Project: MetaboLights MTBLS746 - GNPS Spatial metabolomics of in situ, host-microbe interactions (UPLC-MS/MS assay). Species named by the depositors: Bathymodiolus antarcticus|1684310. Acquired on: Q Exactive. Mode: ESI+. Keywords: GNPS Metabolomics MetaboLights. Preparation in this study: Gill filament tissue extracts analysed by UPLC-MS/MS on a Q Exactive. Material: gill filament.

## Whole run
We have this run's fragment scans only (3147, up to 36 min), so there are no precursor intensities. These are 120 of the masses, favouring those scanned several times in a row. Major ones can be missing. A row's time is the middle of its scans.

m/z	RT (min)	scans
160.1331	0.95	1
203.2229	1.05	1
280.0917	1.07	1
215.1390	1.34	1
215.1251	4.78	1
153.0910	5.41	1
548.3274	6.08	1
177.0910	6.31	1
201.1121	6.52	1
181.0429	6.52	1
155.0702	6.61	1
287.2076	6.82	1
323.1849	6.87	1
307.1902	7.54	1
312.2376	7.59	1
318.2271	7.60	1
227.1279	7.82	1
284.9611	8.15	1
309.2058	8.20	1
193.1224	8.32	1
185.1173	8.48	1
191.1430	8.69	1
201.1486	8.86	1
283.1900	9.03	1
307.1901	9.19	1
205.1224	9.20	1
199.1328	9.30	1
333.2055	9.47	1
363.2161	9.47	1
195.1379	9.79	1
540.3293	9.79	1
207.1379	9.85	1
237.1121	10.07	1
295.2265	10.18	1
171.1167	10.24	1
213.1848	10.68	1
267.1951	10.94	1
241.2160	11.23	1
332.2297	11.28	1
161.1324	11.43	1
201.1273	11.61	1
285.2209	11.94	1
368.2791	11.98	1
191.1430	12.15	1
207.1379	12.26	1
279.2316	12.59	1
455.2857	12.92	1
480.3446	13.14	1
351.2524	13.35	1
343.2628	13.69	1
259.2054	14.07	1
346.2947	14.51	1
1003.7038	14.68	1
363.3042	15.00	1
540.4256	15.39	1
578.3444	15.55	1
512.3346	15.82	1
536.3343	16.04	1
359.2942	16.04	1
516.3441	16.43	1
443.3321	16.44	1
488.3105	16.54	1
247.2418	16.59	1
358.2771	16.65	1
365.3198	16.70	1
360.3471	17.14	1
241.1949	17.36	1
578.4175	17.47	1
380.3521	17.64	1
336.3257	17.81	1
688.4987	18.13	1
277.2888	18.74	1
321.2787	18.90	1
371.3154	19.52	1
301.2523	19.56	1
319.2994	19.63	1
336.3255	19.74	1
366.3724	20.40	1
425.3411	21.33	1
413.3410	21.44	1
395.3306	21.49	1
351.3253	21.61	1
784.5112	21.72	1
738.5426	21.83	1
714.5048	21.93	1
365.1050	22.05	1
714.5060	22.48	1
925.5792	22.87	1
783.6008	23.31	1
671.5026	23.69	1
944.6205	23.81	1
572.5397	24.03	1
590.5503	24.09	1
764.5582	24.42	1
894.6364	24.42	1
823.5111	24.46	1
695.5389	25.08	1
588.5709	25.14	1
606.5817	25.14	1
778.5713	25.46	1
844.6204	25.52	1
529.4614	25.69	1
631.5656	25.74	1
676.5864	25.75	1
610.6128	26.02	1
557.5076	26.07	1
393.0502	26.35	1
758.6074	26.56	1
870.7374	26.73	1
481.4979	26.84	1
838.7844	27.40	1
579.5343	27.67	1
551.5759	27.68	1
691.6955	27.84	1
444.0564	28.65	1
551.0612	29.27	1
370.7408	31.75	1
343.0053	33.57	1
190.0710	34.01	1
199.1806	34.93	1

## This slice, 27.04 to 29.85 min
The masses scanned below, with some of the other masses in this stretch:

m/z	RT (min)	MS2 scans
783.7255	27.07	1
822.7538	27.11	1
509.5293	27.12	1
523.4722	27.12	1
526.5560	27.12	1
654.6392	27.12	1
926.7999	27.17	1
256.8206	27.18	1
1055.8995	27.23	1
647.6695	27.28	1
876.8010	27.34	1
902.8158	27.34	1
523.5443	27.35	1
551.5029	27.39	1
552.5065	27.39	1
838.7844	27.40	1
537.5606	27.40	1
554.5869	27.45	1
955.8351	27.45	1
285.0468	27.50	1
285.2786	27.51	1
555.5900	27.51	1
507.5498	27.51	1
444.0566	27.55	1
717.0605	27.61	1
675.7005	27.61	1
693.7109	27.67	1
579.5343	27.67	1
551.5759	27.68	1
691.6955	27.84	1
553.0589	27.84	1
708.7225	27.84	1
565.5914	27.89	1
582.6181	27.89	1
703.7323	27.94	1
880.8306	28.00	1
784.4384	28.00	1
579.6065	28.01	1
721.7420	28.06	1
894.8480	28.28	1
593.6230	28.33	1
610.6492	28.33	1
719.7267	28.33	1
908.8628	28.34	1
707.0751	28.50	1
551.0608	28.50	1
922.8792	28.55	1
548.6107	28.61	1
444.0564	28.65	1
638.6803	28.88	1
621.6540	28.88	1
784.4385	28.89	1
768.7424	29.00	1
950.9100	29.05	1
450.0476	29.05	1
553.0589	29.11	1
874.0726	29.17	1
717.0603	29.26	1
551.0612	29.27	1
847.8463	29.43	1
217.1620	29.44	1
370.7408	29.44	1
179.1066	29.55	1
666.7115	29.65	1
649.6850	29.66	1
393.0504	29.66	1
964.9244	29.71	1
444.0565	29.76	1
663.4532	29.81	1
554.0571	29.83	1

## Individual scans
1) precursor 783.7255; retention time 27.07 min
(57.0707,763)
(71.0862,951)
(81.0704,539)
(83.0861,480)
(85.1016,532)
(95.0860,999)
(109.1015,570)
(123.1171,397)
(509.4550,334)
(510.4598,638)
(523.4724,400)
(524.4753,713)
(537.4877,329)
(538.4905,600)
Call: Tentative composition C48H96NO6+.

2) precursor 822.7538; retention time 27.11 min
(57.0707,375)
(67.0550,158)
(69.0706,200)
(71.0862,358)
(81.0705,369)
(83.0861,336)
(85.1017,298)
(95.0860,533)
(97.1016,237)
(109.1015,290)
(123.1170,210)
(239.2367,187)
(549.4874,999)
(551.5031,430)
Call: Lipid: TG 48:1 (C51H96O6, [M+NH4]+).
Peak assignments:
551.5031 = C35H67O4+
549.4874 = C35H65O4+
239.2367 = C16H31O+
123.1170 = C9H15+
109.1015 = C8H13+
97.1016 = C7H13+
95.0860 = C7H11+
85.1017 = C6H13+
83.0861 = C6H11+
81.0705 = C6H9+
71.0862 = C5H11+
69.0706 = C5H9+
67.0550 = C5H7+
57.0707 = C4H9+

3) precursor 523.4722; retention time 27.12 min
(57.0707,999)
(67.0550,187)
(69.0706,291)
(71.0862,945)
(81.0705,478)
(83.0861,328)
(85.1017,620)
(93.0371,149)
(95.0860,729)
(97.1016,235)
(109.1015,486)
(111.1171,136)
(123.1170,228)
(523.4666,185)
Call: Ion formula C33H63O4+; adduct and structure open. (p = 1.00). Class: Glycerolipids.
Peak assignments:
123.1170 = C9H15+
111.1171 = C8H15+
109.1015 = C8H13+
97.1016 = C7H13+
95.0860 = C7H11+
85.1017 = C6H13+
83.0861 = C6H11+
81.0705 = C6H9+
71.0862 = C5H11+
69.0706 = C5H9+
67.0550 = C5H7+
57.0707 = C4H9+

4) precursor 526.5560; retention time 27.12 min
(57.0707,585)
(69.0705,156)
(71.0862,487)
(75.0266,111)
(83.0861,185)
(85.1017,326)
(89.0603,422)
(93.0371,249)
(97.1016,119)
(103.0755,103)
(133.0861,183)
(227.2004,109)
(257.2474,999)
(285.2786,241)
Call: Ion formula C34H72NO2+; adduct and structure open. Another ion of the same compound would help confirm this. (p = 0.92).
Peak assignments:
285.2786 = C18H37O2+
257.2474 = C16H33O2+
227.2004 = C14H27O2+
103.0755 = C5H11O2+
97.1016 = C7H13+
85.1017 = C6H13+
83.0861 = C6H11+
71.0862 = C5H11+
69.0705 = C5H9+
57.0707 = C4H9+

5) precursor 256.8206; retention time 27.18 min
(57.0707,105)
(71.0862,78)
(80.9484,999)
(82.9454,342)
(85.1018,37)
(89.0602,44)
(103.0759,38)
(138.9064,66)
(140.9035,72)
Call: Reads as inorganic or metal-containing ion. (p = 0.80)

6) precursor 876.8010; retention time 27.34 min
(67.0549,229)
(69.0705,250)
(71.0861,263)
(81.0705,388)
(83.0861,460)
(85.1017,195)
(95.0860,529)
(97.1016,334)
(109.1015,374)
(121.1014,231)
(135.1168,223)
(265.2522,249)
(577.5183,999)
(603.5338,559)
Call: Level 3: TG 52:2 | C55H102O6 | [M+NH4]+.
Peak assignments:
135.1168 = C10H15+
109.1015 = C8H13+
97.1016 = C7H13+
95.0860 = C7H11+
85.1017 = C6H13+
83.0861 = C6H11+
81.0705 = C6H9+
71.0861 = C5H11+
69.0705 = C5H9+
67.0549 = C5H7+

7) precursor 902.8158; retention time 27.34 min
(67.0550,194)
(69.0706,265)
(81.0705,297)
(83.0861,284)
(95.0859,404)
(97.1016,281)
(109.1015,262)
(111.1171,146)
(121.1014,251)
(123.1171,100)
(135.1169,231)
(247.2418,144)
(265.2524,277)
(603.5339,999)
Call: Level 3: TG 54:3 | C57H104O6 | [M+NH4]+.
Peak assignments:
265.2524 = C18H33O+
247.2418 = C18H31+
135.1169 = C10H15+
123.1171 = C9H15+
111.1171 = C8H15+
109.1015 = C8H13+
97.1016 = C7H13+
95.0859 = C7H11+
83.0861 = C6H11+
81.0705 = C6H9+
69.0706 = C5H9+
67.0550 = C5H7+

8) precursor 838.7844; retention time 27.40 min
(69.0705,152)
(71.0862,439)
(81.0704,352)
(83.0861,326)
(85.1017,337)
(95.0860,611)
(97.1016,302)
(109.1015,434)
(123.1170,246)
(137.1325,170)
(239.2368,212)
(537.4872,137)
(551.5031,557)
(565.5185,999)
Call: Lipid: TG 49:0 (C52H100O6, [M+NH4]+).
Peak assignments:
551.5031 = C35H67O4+
239.2368 = C16H31O+
137.1325 = C10H17+
123.1170 = C9H15+
109.1015 = C8H13+
97.1016 = C7H13+
95.0860 = C7H11+
85.1017 = C6H13+
83.0861 = C6H11+
81.0704 = C6H9+
71.0862 = C5H11+
69.0705 = C5H9+

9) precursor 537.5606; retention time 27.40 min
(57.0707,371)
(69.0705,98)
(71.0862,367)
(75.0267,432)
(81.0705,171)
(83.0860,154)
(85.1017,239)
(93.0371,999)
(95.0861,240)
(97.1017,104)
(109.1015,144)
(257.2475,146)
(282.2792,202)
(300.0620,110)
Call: C36H73O2+; most likely C36H72O2 as [M+H]+. No structure assigned. (p = 0.93). Class: Fatty Acyls.
Peak assignments:
257.2475 = C16H33O2+
109.1015 = C8H13+
97.1017 = C7H13+
95.0861 = C7H11+
85.1017 = C6H13+
83.0860 = C6H11+
81.0705 = C6H9+
71.0862 = C5H11+
69.0705 = C5H9+
57.0707 = C4H9+

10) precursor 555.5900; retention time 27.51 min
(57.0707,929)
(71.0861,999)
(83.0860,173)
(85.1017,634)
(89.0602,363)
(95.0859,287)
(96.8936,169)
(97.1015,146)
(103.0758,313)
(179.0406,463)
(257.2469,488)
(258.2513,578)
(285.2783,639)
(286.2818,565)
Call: C36H76NO2+; most likely C36H72O2 as [M+NH4]+. No structure assigned. The selected precursor is its M+1 isotope peak. (p = 0.88)

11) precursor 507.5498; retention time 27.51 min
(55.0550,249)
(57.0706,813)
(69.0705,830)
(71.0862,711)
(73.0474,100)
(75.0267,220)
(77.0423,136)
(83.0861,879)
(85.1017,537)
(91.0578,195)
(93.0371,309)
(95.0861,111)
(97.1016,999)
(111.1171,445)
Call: Tentative composition C35H71O+. (p = 0.64).
Peak assignments:
111.1171 = C8H15+
97.1016 = C7H13+
95.0861 = C7H11+
85.1017 = C6H13+
83.0861 = C6H11+
71.0862 = C5H11+
69.0705 = C5H9+
57.0706 = C4H9+
55.0550 = C4H7+
Ranked candidates for C35H70O [M+H]+:
6-pentatriacontanone, CCCCCCCCCCCCCCCCCCCCCCCCCCCCCC(=O)CCCCC (0.05)
18-pentatriacontanone, CCCCCCCCCCCCCCCCCC(=O)CCCCCCCCCCCCCCCCC (0.04)
pentatriacontan-16-one, CCCCCCCCCCCCCCCCCCCC(=O)CCCCCCCCCCCCCCC (0.04)
pentatriacontan-8-one, CCCCCCCCCCCCCCCCCCCCCCCCCCCC(=O)CCCCCCC (0.04)
none of these (0.83)

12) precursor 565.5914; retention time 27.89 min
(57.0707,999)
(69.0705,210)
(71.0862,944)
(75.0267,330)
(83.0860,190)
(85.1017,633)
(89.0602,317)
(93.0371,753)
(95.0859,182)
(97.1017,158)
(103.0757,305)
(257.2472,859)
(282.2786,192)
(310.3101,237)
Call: Ion formula C38H77O2+; adduct and structure open. Another ion of the same compound would help confirm this. (p = 0.93).
Peak assignments:
257.2472 = C16H33O2+
103.0757 = C5H11O2+
97.1017 = C7H13+
95.0859 = C7H11+
85.1017 = C6H13+
83.0860 = C6H11+
71.0862 = C5H11+
69.0705 = C5H9+
57.0707 = C4H9+

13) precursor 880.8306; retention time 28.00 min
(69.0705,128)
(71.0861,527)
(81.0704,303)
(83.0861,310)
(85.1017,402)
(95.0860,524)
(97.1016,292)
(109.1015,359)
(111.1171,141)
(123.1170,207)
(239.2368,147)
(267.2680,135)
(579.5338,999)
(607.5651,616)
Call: [M+NH4]+ of TG 52:0, C55H106O6 (rule-based lipid annotation).
Peak assignments:
267.2680 = C18H35O+
239.2368 = C16H31O+
123.1170 = C9H15+
111.1171 = C8H15+
109.1015 = C8H13+
97.1016 = C7H13+
95.0860 = C7H11+
85.1017 = C6H13+
83.0861 = C6H11+
81.0704 = C6H9+
71.0861 = C5H11+
69.0705 = C5H9+

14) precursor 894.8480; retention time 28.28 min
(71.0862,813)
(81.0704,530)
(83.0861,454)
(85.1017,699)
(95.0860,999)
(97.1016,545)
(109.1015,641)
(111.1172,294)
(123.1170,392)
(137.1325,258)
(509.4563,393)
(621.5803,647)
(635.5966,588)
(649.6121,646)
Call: triacylglycerol; TG 53:0; C56H108O6; [M+NH4]+.
Peak assignments:
509.4563 = C32H61O4+
137.1325 = C10H17+
123.1170 = C9H15+
111.1172 = C8H15+
109.1015 = C8H13+
97.1016 = C7H13+
95.0860 = C7H11+
85.1017 = C6H13+
83.0861 = C6H11+
81.0704 = C6H9+
71.0862 = C5H11+

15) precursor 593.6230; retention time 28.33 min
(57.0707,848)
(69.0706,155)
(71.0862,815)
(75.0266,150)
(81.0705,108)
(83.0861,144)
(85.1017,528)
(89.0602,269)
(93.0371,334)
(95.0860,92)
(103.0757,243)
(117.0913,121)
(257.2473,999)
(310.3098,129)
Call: Ion formula C40H81O2+; adduct and structure open. (p = 0.91). Class: Fatty Acyls.
Peak assignments:
257.2473 = C16H33O2+
117.0913 = C6H13O2+
103.0757 = C5H11O2+
95.0860 = C7H11+
85.1017 = C6H13+
83.0861 = C6H11+
81.0705 = C6H9+
71.0862 = C5H11+
69.0706 = C5H9+
57.0707 = C4H9+

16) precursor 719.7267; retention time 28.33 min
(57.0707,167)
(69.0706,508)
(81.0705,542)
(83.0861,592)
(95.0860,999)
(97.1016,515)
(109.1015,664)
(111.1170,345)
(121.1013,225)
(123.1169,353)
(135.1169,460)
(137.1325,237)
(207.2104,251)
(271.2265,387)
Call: Tentative composition C48H95O3+. (p = 0.74).
Peak assignments:
271.2265 = C16H31O3+
207.2104 = C15H27+
137.1325 = C10H17+
135.1169 = C10H15+
123.1169 = C9H15+
111.1170 = C8H15+
109.1015 = C8H13+
97.1016 = C7H13+
95.0860 = C7H11+
83.0861 = C6H11+
81.0705 = C6H9+
69.0706 = C5H9+
57.0707 = C4H9+

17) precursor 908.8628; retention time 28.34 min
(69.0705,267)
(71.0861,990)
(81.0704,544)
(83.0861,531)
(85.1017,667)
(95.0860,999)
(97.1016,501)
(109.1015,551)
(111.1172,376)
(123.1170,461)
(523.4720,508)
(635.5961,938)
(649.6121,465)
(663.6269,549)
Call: [M+NH4]+ of TG 54:0, C57H110O6 (rule-based lipid annotation).
Peak assignments:
523.4720 = C33H63O4+
123.1170 = C9H15+
111.1172 = C8H15+
109.1015 = C8H13+
97.1016 = C7H13+
95.0860 = C7H11+
85.1017 = C6H13+
83.0861 = C6H11+
81.0704 = C6H9+
71.0861 = C5H11+
69.0705 = C5H9+

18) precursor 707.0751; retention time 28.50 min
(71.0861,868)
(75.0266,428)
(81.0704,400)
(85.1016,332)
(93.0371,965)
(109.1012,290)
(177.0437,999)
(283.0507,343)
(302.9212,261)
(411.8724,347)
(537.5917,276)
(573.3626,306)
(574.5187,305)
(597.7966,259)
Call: Small ions: 109.1012 C8H13+, 85.1016 C6H13+, 81.0704 C6H9+, 71.0861 C5H11+. Formula: undetermined. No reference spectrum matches.

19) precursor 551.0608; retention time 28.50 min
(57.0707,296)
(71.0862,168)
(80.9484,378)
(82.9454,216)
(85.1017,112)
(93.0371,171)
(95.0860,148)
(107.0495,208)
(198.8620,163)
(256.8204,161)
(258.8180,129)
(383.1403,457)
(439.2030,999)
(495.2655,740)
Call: Small ions: 107.0495 C7H7O+, 95.0860 C7H11+, 85.1017 C6H13+, 71.0862 C5H11+. Formula: undetermined. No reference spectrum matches.

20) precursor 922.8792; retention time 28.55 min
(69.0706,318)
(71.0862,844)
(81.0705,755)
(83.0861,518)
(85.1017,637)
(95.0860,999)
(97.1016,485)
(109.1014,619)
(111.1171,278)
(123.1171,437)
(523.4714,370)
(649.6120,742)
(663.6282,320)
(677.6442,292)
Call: Level 3: TG 55:0 | C58H112O6 | [M+NH4]+.
Peak assignments:
677.6442 = C44H85O4+
663.6282 = C43H83O4+
123.1171 = C9H15+
111.1171 = C8H15+
109.1014 = C8H13+
97.1016 = C7H13+
95.0860 = C7H11+
85.1017 = C6H13+
83.0861 = C6H11+
81.0705 = C6H9+
71.0862 = C5H11+
69.0706 = C5H9+

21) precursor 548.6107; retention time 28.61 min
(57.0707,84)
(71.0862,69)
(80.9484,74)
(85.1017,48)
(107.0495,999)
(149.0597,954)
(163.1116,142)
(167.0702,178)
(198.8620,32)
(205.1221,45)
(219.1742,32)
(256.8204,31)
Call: Small ions: 107.0495 C7H7O+, 71.0862 C5H11+. Formula: undetermined. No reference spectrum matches.

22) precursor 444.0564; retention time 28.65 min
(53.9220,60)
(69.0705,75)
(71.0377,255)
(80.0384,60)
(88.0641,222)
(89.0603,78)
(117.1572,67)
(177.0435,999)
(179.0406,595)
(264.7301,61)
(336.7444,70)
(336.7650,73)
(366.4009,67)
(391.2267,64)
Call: Small ions: 89.0603 C4H9O2+, 69.0705 C5H9+. Formula: undetermined. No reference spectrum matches.

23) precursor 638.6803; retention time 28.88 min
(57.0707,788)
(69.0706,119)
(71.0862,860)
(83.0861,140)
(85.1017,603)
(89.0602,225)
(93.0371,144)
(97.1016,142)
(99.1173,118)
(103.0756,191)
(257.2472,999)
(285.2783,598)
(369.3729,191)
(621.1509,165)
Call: C42H88NO2+; most likely C42H84O2 as [M+NH4]+. No structure assigned. (p = 0.93). Class: Fatty Acyls.
Peak assignments:
369.3729 = C24H49O2+
257.2472 = C16H33O2+
103.0756 = C5H11O2+
99.1173 = C7H15+
97.1016 = C7H13+
85.1017 = C6H13+
83.0861 = C6H11+
71.0862 = C5H11+
69.0706 = C5H9+
57.0707 = C4H9+

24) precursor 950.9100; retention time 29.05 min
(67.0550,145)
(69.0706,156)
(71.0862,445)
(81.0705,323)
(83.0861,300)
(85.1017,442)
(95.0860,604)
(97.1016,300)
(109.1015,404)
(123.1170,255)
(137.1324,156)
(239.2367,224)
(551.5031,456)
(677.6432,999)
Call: Level 3: TG 57:0 | C60H116O6 | [M+NH4]+.
Peak assignments:
551.5031 = C35H67O4+
239.2367 = C16H31O+
137.1324 = C10H17+
123.1170 = C9H15+
109.1015 = C8H13+
97.1016 = C7H13+
95.0860 = C7H11+
85.1017 = C6H13+
83.0861 = C6H11+
81.0705 = C6H9+
71.0862 = C5H11+
69.0706 = C5H9+
67.0550 = C5H7+

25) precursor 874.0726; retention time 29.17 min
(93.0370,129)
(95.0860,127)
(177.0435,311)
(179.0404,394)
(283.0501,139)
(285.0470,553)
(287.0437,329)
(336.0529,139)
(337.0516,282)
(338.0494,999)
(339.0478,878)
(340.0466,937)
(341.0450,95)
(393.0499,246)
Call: Small ions: 95.0860 C7H11+. Formula: undetermined. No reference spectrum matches.

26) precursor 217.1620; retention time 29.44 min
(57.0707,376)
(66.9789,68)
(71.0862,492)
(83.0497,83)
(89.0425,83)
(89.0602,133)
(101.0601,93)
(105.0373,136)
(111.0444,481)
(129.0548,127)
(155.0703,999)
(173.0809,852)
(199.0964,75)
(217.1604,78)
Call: Small ions: 71.0862 C5H11+. Formula: undetermined. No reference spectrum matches.

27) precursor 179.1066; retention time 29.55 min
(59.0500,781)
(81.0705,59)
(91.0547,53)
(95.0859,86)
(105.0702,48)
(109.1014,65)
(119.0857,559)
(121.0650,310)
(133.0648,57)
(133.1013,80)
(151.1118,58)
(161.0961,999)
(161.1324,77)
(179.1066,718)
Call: C11H15O2+; most likely C11H14O2 as [M+H]+. No structure assigned. (p = 0.90).
Peak assignments:
179.1066 = C11H15O2+ (precursor)
161.0961 = C11H13O+ loss of H2O
151.1118 = C10H15O+ loss of CO
133.1013 = C10H13+ loss of CH2O2
133.0648 = C9H9O+ loss of C2H6O
121.0650 = C8H9O+ loss of C3H6O
119.0857 = C9H11+ loss of C2H4O2
109.1014 = C8H13+ loss of C3H2O2
105.0702 = C8H9+ loss of C3H6O2
95.0859 = C7H11+ loss of C4H4O2
91.0547 = C7H7+ loss of C4H8O2
81.0705 = C6H9+ loss of C5H6O2
59.0500 = C3H7O+

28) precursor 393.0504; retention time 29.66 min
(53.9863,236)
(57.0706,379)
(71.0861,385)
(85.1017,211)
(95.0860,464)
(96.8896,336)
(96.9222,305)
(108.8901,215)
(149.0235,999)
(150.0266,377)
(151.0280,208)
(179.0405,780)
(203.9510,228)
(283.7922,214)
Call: Small ions: 95.0860 C7H11+, 85.1017 C6H13+, 71.0861 C5H11+. Formula: undetermined. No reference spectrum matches.

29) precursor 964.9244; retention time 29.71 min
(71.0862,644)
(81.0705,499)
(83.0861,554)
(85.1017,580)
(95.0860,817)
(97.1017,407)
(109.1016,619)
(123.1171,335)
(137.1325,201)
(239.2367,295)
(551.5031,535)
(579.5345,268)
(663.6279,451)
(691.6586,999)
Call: [M+NH4]+ of TG 58:0, C61H118O6 (rule-based lipid annotation).
Peak assignments:
579.5345 = C37H71O4+
551.5031 = C35H67O4+
239.2367 = C16H31O+
137.1325 = C10H17+
123.1171 = C9H15+
109.1016 = C8H13+
97.1017 = C7H13+
95.0860 = C7H11+
85.1017 = C6H13+
83.0861 = C6H11+
81.0705 = C6H9+
71.0862 = C5H11+

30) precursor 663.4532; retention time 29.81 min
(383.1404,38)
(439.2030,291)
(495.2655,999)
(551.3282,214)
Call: [M+H]+ of Tris(2,4-di-tert-butylphenyl)phosphate (C42H63O4P); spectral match. CC(C)(C)c1ccc(OP(=O)(Oc2ccc(C(C)(C)C)cc2C(C)(C)C)Oc2ccc(C(C)(C)C)cc2C(C)(C)C)c(C(C)(C)C)c1. (Organic acids and derivatives / Organic phosphoric acids and derivatives).
Peak assignments:
551.3282 = C34H48O4P+
495.2655 = C30H40O4P+
439.2030 = C26H32O4P+

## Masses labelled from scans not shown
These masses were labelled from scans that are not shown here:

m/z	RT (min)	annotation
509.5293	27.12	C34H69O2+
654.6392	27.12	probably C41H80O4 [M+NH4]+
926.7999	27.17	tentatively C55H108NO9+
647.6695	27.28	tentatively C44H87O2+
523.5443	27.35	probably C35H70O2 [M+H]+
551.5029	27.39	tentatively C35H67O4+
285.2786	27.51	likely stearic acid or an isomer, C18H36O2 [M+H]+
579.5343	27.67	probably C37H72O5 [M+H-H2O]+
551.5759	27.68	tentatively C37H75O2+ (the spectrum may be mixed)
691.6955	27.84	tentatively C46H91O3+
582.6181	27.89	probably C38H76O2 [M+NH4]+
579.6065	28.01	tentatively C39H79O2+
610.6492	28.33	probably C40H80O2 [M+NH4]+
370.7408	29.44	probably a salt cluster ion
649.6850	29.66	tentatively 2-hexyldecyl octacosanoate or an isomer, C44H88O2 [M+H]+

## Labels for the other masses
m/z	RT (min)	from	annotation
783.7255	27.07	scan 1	perhaps an isotope peak of C48H96NO6+
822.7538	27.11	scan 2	TG 48:1, C51H96O6 [M+NH4]+
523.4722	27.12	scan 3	C33H63O4+
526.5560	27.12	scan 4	probably C34H72NO2+
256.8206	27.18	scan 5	probably an inorganic or metal-containing ion
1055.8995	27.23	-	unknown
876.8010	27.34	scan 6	TG 52:2, C55H102O6 [M+NH4]+
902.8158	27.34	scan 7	TG 54:3, C57H104O6 [M+NH4]+
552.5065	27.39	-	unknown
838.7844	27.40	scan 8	TG 49:0, C52H100O6 [M+NH4]+
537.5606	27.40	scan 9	probably C36H72O2 [M+H]+
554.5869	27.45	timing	probably [M+NH4]+ of the molecule that gives 537.5606 (C36H72O2)
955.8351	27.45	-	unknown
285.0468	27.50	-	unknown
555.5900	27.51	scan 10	perhaps an isotope peak of C36H76NO2+
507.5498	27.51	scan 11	tentatively C35H71O+
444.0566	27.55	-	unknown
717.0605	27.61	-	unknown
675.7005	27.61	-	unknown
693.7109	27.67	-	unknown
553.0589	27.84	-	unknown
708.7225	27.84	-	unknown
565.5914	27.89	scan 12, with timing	probably [M+H]+ of the molecule that gives 582.6181 (C38H76O2)
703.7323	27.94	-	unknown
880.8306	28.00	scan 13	TG 52:0, C55H106O6 [M+NH4]+
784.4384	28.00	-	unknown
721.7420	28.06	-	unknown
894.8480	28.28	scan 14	TG 53:0, C56H108O6 [M+NH4]+
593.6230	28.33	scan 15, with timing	probably [M+H]+ of the molecule that gives 610.6492 (C40H80O2)
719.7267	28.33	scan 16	tentatively C48H95O3+
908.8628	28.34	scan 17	TG 54:0, C57H110O6 [M+NH4]+
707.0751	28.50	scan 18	unknown
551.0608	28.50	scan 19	unknown
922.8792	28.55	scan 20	TG 55:0, C58H112O6 [M+NH4]+
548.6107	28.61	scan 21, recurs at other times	unknown (perhaps background, or a peak's tail)
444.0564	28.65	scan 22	unknown
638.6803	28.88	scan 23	probably C42H84O2 [M+NH4]+
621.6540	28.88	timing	probably [M+H]+ of the molecule that gives 638.6803 (C42H84O2)
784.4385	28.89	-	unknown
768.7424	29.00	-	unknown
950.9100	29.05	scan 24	TG 57:0, C60H116O6 [M+NH4]+
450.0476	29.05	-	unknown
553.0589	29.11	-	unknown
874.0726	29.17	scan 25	unknown
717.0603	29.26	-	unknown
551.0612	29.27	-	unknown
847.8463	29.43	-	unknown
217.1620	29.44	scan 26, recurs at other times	unknown (perhaps background, or a peak's tail)
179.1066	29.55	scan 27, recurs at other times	probably C11H14O2 [M+H]+ (perhaps background, or a peak's tail)
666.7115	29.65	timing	probably [M+NH4]+ of the molecule that gives 649.6850 (tentatively 2-hexyldecyl octacosanoate or an isomer)
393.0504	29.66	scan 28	unknown
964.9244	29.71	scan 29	TG 58:0, C61H118O6 [M+NH4]+
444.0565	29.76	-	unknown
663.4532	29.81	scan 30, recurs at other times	putatively Tris(2,4-di-tert-butylphenyl)phosphate, C42H63O4P [M+H]+, usually a lab contaminant (perhaps background, or a peak's tail)
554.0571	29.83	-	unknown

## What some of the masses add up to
- At 27.40 min, 2 masses probably come from one molecule, C36H72O2: 537.5606 [M+H]+ and 554.5869 [M+NH4]+.
- At 27.89 min, 2 masses probably come from one molecule, C38H76O2: 582.6181 [M+NH4]+ and 565.5914 [M+H]+.
- At 28.33 min, 2 masses probably come from one molecule, C40H80O2: 610.6492 [M+NH4]+ and 593.6230 [M+H]+.
- At 28.88 min, 2 masses probably come from one molecule, C42H84O2: 638.6803 [M+NH4]+ and 621.6540 [M+H]+.
- At 29.66 min, 2 masses probably come from one molecule, tentatively 2-hexyldecyl octacosanoate or an isomer (C44H88O2): 649.6850 [M+H]+ and 666.7115 [M+NH4]+.